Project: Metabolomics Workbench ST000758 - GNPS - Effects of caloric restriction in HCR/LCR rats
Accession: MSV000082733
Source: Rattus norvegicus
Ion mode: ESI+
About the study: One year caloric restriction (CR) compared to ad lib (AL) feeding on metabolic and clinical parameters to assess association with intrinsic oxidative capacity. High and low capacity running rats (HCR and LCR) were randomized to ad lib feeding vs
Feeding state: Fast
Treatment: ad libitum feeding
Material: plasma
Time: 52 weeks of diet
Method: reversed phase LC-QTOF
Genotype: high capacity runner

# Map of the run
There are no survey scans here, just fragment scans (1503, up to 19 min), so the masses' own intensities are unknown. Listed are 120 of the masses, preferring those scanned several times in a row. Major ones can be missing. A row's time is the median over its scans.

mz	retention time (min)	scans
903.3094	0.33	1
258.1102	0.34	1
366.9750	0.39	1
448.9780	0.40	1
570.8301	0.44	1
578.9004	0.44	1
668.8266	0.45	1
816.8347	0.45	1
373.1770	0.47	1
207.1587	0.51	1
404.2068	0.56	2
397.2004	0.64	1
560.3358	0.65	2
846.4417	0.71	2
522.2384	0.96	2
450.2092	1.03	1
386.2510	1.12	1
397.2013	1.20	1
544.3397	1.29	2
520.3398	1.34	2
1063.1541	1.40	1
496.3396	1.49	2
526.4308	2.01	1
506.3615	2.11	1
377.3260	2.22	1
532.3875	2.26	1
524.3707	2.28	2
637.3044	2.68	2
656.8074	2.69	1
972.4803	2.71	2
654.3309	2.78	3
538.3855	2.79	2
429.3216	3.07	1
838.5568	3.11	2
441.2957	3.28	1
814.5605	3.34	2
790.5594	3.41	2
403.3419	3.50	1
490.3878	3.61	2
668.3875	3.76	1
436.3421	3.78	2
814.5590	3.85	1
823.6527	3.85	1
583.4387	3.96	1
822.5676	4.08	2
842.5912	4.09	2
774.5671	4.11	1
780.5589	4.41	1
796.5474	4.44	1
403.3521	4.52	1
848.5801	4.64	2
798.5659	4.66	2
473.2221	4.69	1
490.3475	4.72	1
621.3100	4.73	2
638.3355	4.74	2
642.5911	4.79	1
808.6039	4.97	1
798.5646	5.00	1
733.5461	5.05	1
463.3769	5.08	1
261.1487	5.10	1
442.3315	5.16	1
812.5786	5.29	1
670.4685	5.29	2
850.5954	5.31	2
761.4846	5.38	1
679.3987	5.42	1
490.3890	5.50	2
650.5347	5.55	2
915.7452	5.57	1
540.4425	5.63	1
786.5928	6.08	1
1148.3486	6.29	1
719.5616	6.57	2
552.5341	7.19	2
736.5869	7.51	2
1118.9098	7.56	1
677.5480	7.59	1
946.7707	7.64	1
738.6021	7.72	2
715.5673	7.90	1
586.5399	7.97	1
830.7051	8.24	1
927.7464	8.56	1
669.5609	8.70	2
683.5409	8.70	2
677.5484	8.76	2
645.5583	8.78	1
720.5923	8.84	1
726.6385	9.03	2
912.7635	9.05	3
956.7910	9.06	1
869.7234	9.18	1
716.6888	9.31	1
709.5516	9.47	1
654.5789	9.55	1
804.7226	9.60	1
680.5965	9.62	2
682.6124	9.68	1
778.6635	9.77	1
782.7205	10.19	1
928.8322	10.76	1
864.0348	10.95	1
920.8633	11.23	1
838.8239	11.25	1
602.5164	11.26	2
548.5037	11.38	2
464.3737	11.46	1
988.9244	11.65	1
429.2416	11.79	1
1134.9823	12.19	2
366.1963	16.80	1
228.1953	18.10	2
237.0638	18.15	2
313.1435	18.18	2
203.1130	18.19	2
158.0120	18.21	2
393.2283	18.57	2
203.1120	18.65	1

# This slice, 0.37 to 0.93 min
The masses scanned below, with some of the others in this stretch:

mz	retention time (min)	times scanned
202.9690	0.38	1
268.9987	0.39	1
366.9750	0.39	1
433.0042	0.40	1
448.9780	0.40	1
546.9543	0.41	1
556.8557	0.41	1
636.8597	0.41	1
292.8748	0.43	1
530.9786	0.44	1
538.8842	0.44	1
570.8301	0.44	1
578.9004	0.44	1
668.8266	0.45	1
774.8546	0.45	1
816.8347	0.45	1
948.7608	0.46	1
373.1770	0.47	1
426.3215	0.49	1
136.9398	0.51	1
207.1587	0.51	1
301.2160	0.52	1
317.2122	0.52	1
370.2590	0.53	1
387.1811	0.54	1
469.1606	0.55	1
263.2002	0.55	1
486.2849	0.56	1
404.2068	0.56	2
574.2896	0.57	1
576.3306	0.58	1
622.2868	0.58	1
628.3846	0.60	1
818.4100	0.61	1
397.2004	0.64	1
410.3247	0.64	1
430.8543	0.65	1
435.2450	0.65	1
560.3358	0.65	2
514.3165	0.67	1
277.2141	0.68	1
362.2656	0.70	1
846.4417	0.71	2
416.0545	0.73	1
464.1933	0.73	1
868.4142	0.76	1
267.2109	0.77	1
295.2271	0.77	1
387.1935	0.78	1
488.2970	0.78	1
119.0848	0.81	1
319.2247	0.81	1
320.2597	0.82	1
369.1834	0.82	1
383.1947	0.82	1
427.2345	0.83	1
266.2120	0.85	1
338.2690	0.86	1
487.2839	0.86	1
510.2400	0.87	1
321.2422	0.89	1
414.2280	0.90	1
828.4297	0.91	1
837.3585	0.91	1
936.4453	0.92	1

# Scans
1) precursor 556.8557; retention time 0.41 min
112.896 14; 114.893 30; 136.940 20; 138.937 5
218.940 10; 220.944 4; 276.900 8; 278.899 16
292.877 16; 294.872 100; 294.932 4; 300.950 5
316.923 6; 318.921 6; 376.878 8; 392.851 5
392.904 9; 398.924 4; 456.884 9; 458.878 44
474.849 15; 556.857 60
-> Reads as inorganic or metal-containing ion.

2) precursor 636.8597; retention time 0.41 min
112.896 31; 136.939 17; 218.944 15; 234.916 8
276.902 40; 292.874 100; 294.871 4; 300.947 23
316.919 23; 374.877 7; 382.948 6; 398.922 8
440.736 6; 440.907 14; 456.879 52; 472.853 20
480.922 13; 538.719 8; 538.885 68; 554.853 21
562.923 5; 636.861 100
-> Reads as inorganic or metal-containing ion.

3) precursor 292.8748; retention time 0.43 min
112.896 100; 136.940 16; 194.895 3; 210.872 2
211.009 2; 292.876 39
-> Reads as salt cluster ion (C2H6O6ClPNaK2+).

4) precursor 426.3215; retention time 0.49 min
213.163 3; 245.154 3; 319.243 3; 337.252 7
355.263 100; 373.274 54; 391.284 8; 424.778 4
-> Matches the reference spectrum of cholic acid. Formula C24H40O5, ion [M+NH4]+, structure CC(CCC(=O)O)C1CCC2C3C(O)CC4CC(O)CCC4(C)C3CC(O)C12C. No standard was run, so an isomer is possible. (Lipids and lipid-like molecules / Steroids and steroid derivatives).
Peak assignments: m/z 391.284 C24H39O4+ (loss of H2O + NH3); m/z 373.274 C24H37O3+ (loss of 2 H2O + NH3); m/z 355.263 C24H35O2+; m/z 337.252 C24H33O+

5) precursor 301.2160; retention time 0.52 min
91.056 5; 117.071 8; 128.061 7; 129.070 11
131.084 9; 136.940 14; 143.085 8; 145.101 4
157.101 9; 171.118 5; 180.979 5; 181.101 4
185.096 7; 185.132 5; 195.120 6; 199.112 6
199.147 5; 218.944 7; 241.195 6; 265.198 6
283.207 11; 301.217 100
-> Ion formula C20H29O2+; adduct and structure open.
Chance of each structure for C20H30O3 [M+H-H2O]+: CCCCCC=CC=C1C=CC(O)C1CC=CCCCC(=O)O 0.06; CCCCCC(O)C=CC=CCC=CC=CC1CCCC(=O)O1 0.05; other 0.89
Peak assignments: m/z 301.217 precursor; m/z 283.207 C20H27O+ (loss of H2O); m/z 265.198 C20H25+ (loss of 2 H2O); m/z 241.195 C18H25+ (loss of C2H4O2); m/z 199.147 C15H19+ (loss of C5H10O2); m/z 199.112 C14H15O+ (loss of C6H14O); m/z 185.132 C14H17+ (loss of C6H12O2); m/z 185.096 C13H13O+ (loss of C7H16O); m/z 171.118 C13H15+ (loss of C7H14O2); m/z 157.101 C12H13+ (loss of C8H16O2); m/z 145.101 C11H13+ (loss of C9H16O2); m/z 143.085 C11H11+ (loss of C9H18O2); m/z 129.070 C10H9+ (loss of C10H20O2); m/z 117.071 C9H9+ (loss of C11H20O2)

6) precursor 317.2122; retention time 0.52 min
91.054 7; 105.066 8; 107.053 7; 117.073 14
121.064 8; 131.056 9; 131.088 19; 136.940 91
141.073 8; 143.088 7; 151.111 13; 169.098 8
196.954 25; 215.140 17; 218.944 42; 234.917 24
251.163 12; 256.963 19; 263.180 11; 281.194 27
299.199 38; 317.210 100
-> Tentative composition C20H29O3+.

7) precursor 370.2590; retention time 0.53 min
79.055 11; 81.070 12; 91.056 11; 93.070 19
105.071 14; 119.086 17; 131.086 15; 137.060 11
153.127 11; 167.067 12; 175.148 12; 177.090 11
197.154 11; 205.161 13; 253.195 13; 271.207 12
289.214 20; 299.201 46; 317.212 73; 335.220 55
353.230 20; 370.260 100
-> C20H36NO5+; most likely C20H32O5 as [M+NH4]+. No structure assigned.
Chance of each structure for C20H32O5 [M+NH4]+: Thromboxane A2, CCCCCC(O)C=CC1OC2CC(O2)C1CC=CCCCC(=O)O 0.47; levuglandin E2, CCCCCC(O)C=CC(C=O)C(CC=CCCCC(=O)O)C(C)=O 0.06; CCCCCC=CCC(O)C=CC1C(=O)CC(O)C1CCCC(=O)O 0.05; other 0.42
Peak assignments: m/z 370.260 precursor; m/z 317.212 C20H29O3+ (loss of 2 H2O + NH3); m/z 299.201 C20H27O2+; m/z 271.207 C19H27O+; m/z 253.195 C19H25+; m/z 205.161 C14H21O+ (loss of C6H15NO4); m/z 197.154 C12H21O2+ (loss of C8H15NO3); m/z 177.090 C11H13O2+; m/z 175.148 C13H19+ (loss of C7H17NO5); m/z 137.060 C8H9O2+; m/z 131.086 C10H11+; m/z 119.086 C9H11+; m/z 105.071 C8H9+; m/z 93.070 C7H9+; m/z 91.056 C7H7+; m/z 81.070 C6H9+; m/z 79.055 C6H7+

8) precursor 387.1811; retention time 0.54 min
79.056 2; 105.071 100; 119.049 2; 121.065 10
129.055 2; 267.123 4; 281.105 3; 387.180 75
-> C22H27O6+; most likely C22H26O6 as [M+H]+. No structure assigned.
Chance of each structure for C22H26O6 [M+H]+: Cc1ccc(C2OC3COC(c4ccc(C)cc4)OC3C(C(O)CO)O2)cc1 0.51; Cc1ccc(C2OCC(C3OC(c4ccc(C)cc4)OC3C(O)CO)O2)cc1 0.05; Cc1ccc(C2OCC(C(O)C(O)C3COC(c4ccc(C)cc4)O3)O2)cc1 0.04; other 0.40
Peak assignments: m/z 387.180 precursor; m/z 121.065 C8H9O+; m/z 105.071 C8H9+

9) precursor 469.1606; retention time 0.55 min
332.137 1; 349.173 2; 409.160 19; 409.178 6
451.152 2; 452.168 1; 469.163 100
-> Precursor loses H2O to 451.152. Ranked ion formulas (unconfirmed): C21H29N2O8S+, score 0.08.

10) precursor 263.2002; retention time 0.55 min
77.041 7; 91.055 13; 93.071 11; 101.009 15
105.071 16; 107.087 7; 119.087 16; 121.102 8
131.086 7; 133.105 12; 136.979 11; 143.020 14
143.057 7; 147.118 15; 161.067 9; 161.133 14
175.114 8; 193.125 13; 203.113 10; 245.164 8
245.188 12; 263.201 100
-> Ion formula C17H27O2+; adduct and structure open.

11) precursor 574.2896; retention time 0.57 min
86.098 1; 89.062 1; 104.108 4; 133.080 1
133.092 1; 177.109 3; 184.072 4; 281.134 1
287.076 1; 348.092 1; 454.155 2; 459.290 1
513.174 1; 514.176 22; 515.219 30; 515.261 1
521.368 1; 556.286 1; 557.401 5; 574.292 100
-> C26H50KNO8P+; most likely C26H50NO8P as [M+K]+. No structure assigned. Likely class: Glycerophospholipids. This ion alone may not settle the call.
Peak assignments: m/z 574.292 precursor; m/z 515.219 C23H41KO8P+ (loss of C3H9N); m/z 459.290 C24H44O6P+ (loss of C2H6KNO2); m/z 104.108 C5H14NO+

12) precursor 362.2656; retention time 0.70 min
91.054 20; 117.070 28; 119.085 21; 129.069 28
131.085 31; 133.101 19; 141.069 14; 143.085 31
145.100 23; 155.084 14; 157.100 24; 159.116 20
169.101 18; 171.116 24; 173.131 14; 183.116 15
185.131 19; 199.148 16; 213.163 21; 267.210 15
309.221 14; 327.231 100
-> Tentative composition C22H36NO3+.
Peak assignments: m/z 327.231 C22H31O2+ (loss of H2O + NH3); m/z 309.221 C22H29O+ (loss of 2 H2O + NH3); m/z 267.210 C20H27+; m/z 213.163 C16H21+ (loss of C6H15NO3); m/z 199.148 C15H19+ (loss of C7H17NO3); m/z 183.116 C14H15+; m/z 171.116 C13H15+ (loss of C9H21NO3); m/z 169.101 C13H13+; m/z 157.100 C12H13+; m/z 145.100 C11H13+; m/z 143.085 C11H11+; m/z 141.069 C11H9+; m/z 133.101 C10H13+; m/z 129.069 C10H9+; m/z 119.085 C9H11+; m/z 117.070 C9H9+; m/z 91.054 C7H7+

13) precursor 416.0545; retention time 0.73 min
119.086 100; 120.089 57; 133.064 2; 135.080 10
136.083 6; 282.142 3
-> Fragments with one fitting formula: 119.086 C9H11+. Ranked ion formulas (unconfirmed): C18H14N3O7S+, score 0.50.

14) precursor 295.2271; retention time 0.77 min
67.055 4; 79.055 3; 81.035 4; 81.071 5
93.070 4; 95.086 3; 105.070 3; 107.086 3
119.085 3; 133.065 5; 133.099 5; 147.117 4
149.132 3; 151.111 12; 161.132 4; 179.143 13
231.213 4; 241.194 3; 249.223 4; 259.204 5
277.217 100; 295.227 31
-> C18H31O3+; most likely C18H30O3 as [M+H]+. No structure assigned. Likely class: Fatty Acyls.
Peak assignments: m/z 295.227 precursor; m/z 277.217 C18H29O2+ (loss of H2O); m/z 179.143 C12H19O+ (loss of C6H12O2); m/z 151.111 C10H15O+ (loss of C8H16O2); m/z 133.065 C9H9O+; m/z 93.070 C7H9+; m/z 81.071 C6H9+; m/z 67.055 C5H7+

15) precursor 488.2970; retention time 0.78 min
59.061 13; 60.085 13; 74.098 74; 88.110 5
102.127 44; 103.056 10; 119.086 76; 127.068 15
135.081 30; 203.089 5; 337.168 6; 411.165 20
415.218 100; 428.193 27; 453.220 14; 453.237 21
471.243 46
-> Fragments with one fitting formula: 119.086 C9H11+, 59.061 C2H7N2+.

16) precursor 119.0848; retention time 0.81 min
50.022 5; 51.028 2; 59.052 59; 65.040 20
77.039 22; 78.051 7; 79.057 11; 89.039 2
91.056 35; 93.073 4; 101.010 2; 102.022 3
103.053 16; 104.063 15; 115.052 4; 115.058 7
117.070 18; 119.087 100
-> Tentative composition C9H11+. Possibly formed in the source.

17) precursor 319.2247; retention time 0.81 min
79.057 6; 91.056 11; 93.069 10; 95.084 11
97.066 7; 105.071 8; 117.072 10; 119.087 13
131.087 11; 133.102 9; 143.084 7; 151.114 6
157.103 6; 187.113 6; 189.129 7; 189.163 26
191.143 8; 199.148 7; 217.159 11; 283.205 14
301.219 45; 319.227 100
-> Ion formula C20H31O3+; adduct and structure open.
Peak assignments: m/z 319.227 precursor; m/z 301.219 C20H29O2+ (loss of H2O); m/z 283.205 C20H27O+ (loss of 2 H2O); m/z 217.159 C15H21O+ (loss of C5H10O2); m/z 199.148 C15H19+ (loss of C5H12O3); m/z 191.143 C13H19O+ (loss of C7H12O2); m/z 189.163 C14H21+ (loss of C6H10O3); m/z 189.129 C13H17O+ (loss of C7H14O2); m/z 187.113 C13H15O+ (loss of C7H16O2); m/z 133.102 C10H13+ (loss of C10H18O3); m/z 131.087 C10H11+ (loss of C10H20O3); m/z 119.087 C9H11+; m/z 105.071 C8H9+; m/z 97.066 C6H9O+; m/z 93.069 C7H9+

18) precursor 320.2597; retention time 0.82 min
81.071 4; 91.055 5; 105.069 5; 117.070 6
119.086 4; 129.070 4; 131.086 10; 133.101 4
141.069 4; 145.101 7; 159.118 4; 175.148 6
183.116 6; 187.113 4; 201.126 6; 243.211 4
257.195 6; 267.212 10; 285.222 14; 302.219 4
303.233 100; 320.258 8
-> Ion formula C20H34NO2+; adduct and structure open.
Peak assignments: m/z 320.258 precursor; m/z 303.233 C20H31O2+ (loss of NH3); m/z 285.222 C20H29O+ (loss of H2O + NH3); m/z 267.212 C20H27+ (loss of 2 H2O + NH3); m/z 175.148 C13H19+ (loss of C7H15NO2); m/z 159.118 C12H15+ (loss of C8H19NO2); m/z 145.101 C11H13+ (loss of C9H21NO2); m/z 133.101 C10H13+ (loss of C10H21NO2); m/z 131.086 C10H11+ (loss of C10H23NO2); m/z 129.070 C10H9+; m/z 119.086 C9H11+; m/z 117.070 C9H9+; m/z 105.069 C8H9+; m/z 91.055 C7H7+

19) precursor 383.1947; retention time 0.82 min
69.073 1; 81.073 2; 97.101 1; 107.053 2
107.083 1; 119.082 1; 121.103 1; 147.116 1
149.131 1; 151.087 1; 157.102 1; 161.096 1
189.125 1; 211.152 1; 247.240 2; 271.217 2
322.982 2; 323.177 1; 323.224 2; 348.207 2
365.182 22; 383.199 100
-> Fragments with one fitting formula: 157.102 C12H13+. Ranked ion formulas (unconfirmed): C20H28N2NaO4+, score 0.09.

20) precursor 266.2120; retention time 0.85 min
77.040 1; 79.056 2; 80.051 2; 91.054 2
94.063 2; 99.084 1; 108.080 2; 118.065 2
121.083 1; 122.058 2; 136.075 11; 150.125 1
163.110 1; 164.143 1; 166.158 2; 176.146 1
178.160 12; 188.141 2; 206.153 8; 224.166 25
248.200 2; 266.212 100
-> Ion formula C16H28NO2+; adduct and structure open.
Peak assignments: m/z 266.212 precursor; m/z 224.166 C13H22NO2+ (loss of C3H6); m/z 206.153 C13H20NO+ (loss of C3H8O); m/z 178.160 C12H20N+ (loss of C4H8O2); m/z 164.143 C11H18N+ (loss of C5H10O2); m/z 136.075 C8H10NO+ (loss of C8H18O); m/z 118.065 C8H8N+; m/z 91.054 C7H7+ (loss of C9H21NO2); m/z 77.040 C6H5+ (loss of C10H23NO2)

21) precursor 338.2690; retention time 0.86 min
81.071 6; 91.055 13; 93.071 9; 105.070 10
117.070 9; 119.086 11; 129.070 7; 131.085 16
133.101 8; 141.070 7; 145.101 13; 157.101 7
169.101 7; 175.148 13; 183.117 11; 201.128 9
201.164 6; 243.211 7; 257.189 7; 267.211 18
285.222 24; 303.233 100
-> Ion formula C20H36NO3+; adduct and structure open.
Peak assignments: m/z 303.233 C20H31O2+ (loss of H2O + NH3); m/z 285.222 C20H29O+ (loss of 2 H2O + NH3); m/z 267.211 C20H27+; m/z 257.189 C18H25O+; m/z 243.211 C18H27+; m/z 183.117 C14H15+; m/z 175.148 C13H19+ (loss of C7H17NO3); m/z 169.101 C13H13+; m/z 157.101 C12H13+; m/z 145.101 C11H13+; m/z 141.070 C11H9+; m/z 133.101 C10H13+; m/z 131.085 C10H11+; m/z 129.070 C10H9+; m/z 119.086 C9H11+; m/z 117.070 C9H9+; m/z 105.070 C8H9+; m/z 93.071 C7H9+; m/z 91.055 C7H7+; m/z 81.071 C6H9+

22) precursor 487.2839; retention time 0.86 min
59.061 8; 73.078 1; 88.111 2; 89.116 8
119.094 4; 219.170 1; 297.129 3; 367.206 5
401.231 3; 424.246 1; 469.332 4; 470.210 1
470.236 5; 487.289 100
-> Fragments with one fitting formula: 88.111 C5H14N+, 59.061 C2H7N2+.

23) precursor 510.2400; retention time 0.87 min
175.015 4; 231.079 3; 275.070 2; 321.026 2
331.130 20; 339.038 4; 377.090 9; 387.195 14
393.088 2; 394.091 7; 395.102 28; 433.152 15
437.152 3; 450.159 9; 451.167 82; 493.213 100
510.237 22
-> Precursor loses NH3 to 493.213, C3H9N to 451.167.

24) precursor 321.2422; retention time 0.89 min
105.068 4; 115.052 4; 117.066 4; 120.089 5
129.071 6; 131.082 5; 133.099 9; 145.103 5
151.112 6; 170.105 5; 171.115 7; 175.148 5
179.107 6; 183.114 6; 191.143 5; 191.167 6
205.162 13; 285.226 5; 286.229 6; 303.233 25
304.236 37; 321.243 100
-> Ion formula C20H33O3+; adduct and structure open.

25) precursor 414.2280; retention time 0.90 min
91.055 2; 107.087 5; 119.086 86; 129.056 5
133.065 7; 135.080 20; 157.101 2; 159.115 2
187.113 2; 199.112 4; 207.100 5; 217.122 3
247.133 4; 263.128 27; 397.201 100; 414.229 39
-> Ion formula C24H32NO5+; adduct and structure open.
Peak assignments: m/z 414.229 precursor; m/z 397.201 C24H29O5+ (loss of NH3); m/z 263.128 C15H19O4+ (loss of C9H13NO); m/z 247.133 C15H19O3+ (loss of C9H13NO2); m/z 199.112 C14H15O+; m/z 135.080 C9H11O+; m/z 133.065 C9H9O+; m/z 129.056 C6H9O3+; m/z 119.086 C9H11+

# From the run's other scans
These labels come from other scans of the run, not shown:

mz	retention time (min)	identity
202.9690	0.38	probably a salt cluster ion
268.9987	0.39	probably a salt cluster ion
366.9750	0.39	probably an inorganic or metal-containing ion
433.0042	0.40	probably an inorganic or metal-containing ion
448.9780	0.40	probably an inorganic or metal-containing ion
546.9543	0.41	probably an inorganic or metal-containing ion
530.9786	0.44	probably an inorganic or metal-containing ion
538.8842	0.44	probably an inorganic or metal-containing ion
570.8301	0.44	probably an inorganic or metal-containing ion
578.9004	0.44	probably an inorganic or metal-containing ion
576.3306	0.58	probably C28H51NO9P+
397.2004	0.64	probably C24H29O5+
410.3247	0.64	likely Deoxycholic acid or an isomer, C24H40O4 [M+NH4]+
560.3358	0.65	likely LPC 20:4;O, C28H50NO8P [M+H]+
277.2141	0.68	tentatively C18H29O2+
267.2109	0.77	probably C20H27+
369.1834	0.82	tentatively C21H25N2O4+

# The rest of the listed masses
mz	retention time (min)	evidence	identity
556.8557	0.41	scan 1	probably an inorganic or metal-containing ion
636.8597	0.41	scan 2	probably an inorganic or metal-containing ion
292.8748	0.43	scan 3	probably a salt cluster ion
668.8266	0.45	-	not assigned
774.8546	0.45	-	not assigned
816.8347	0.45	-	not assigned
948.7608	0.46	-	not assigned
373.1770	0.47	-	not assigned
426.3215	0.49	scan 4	putatively cholic acid, C24H40O5 [M+NH4]+
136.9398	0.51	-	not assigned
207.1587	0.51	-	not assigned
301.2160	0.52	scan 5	C20H29O2+
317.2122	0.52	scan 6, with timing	probably [M+H-2H2O]+ of the molecule that gives 370.2590 (C20H32O5)
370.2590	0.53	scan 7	probably C20H32O5 [M+NH4]+
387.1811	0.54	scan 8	probably C22H26O6 [M+H]+
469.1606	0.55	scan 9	not assigned
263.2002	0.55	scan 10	probably C17H27O2+
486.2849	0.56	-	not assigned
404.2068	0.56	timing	probably [M+NH4]+ of the molecule that gives 387.1811 (C22H26O6)
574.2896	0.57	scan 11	probably C26H50NO8P [M+K]+
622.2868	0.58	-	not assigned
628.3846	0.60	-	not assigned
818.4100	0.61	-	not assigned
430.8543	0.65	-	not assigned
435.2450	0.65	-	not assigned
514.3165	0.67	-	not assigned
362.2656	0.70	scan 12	tentatively C22H36NO3+
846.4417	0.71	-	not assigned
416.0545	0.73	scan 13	not assigned
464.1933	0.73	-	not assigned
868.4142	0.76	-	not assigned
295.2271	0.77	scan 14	probably C18H30O3 [M+H]+
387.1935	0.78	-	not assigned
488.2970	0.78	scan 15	not assigned
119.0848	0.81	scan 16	tentatively C9H11+
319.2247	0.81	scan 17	C20H31O3+
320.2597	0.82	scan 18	C20H34NO2+
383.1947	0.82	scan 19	not assigned
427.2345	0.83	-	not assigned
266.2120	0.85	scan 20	C16H28NO2+
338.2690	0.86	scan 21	C20H36NO3+
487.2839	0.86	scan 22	not assigned
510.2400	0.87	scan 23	not assigned
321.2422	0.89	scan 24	probably C20H33O3+
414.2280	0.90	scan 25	C24H32NO5+
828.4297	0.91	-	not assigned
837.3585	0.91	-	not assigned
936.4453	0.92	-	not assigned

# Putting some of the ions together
- At 0.53 min, 2 masses probably come from one molecule, C20H32O5: 370.2590 [M+NH4]+ and 317.2122 [M+H-2H2O]+.
- At 0.54 min, 2 masses probably come from one molecule, C22H26O6: 387.1811 [M+H]+ and 404.2068 [M+NH4]+.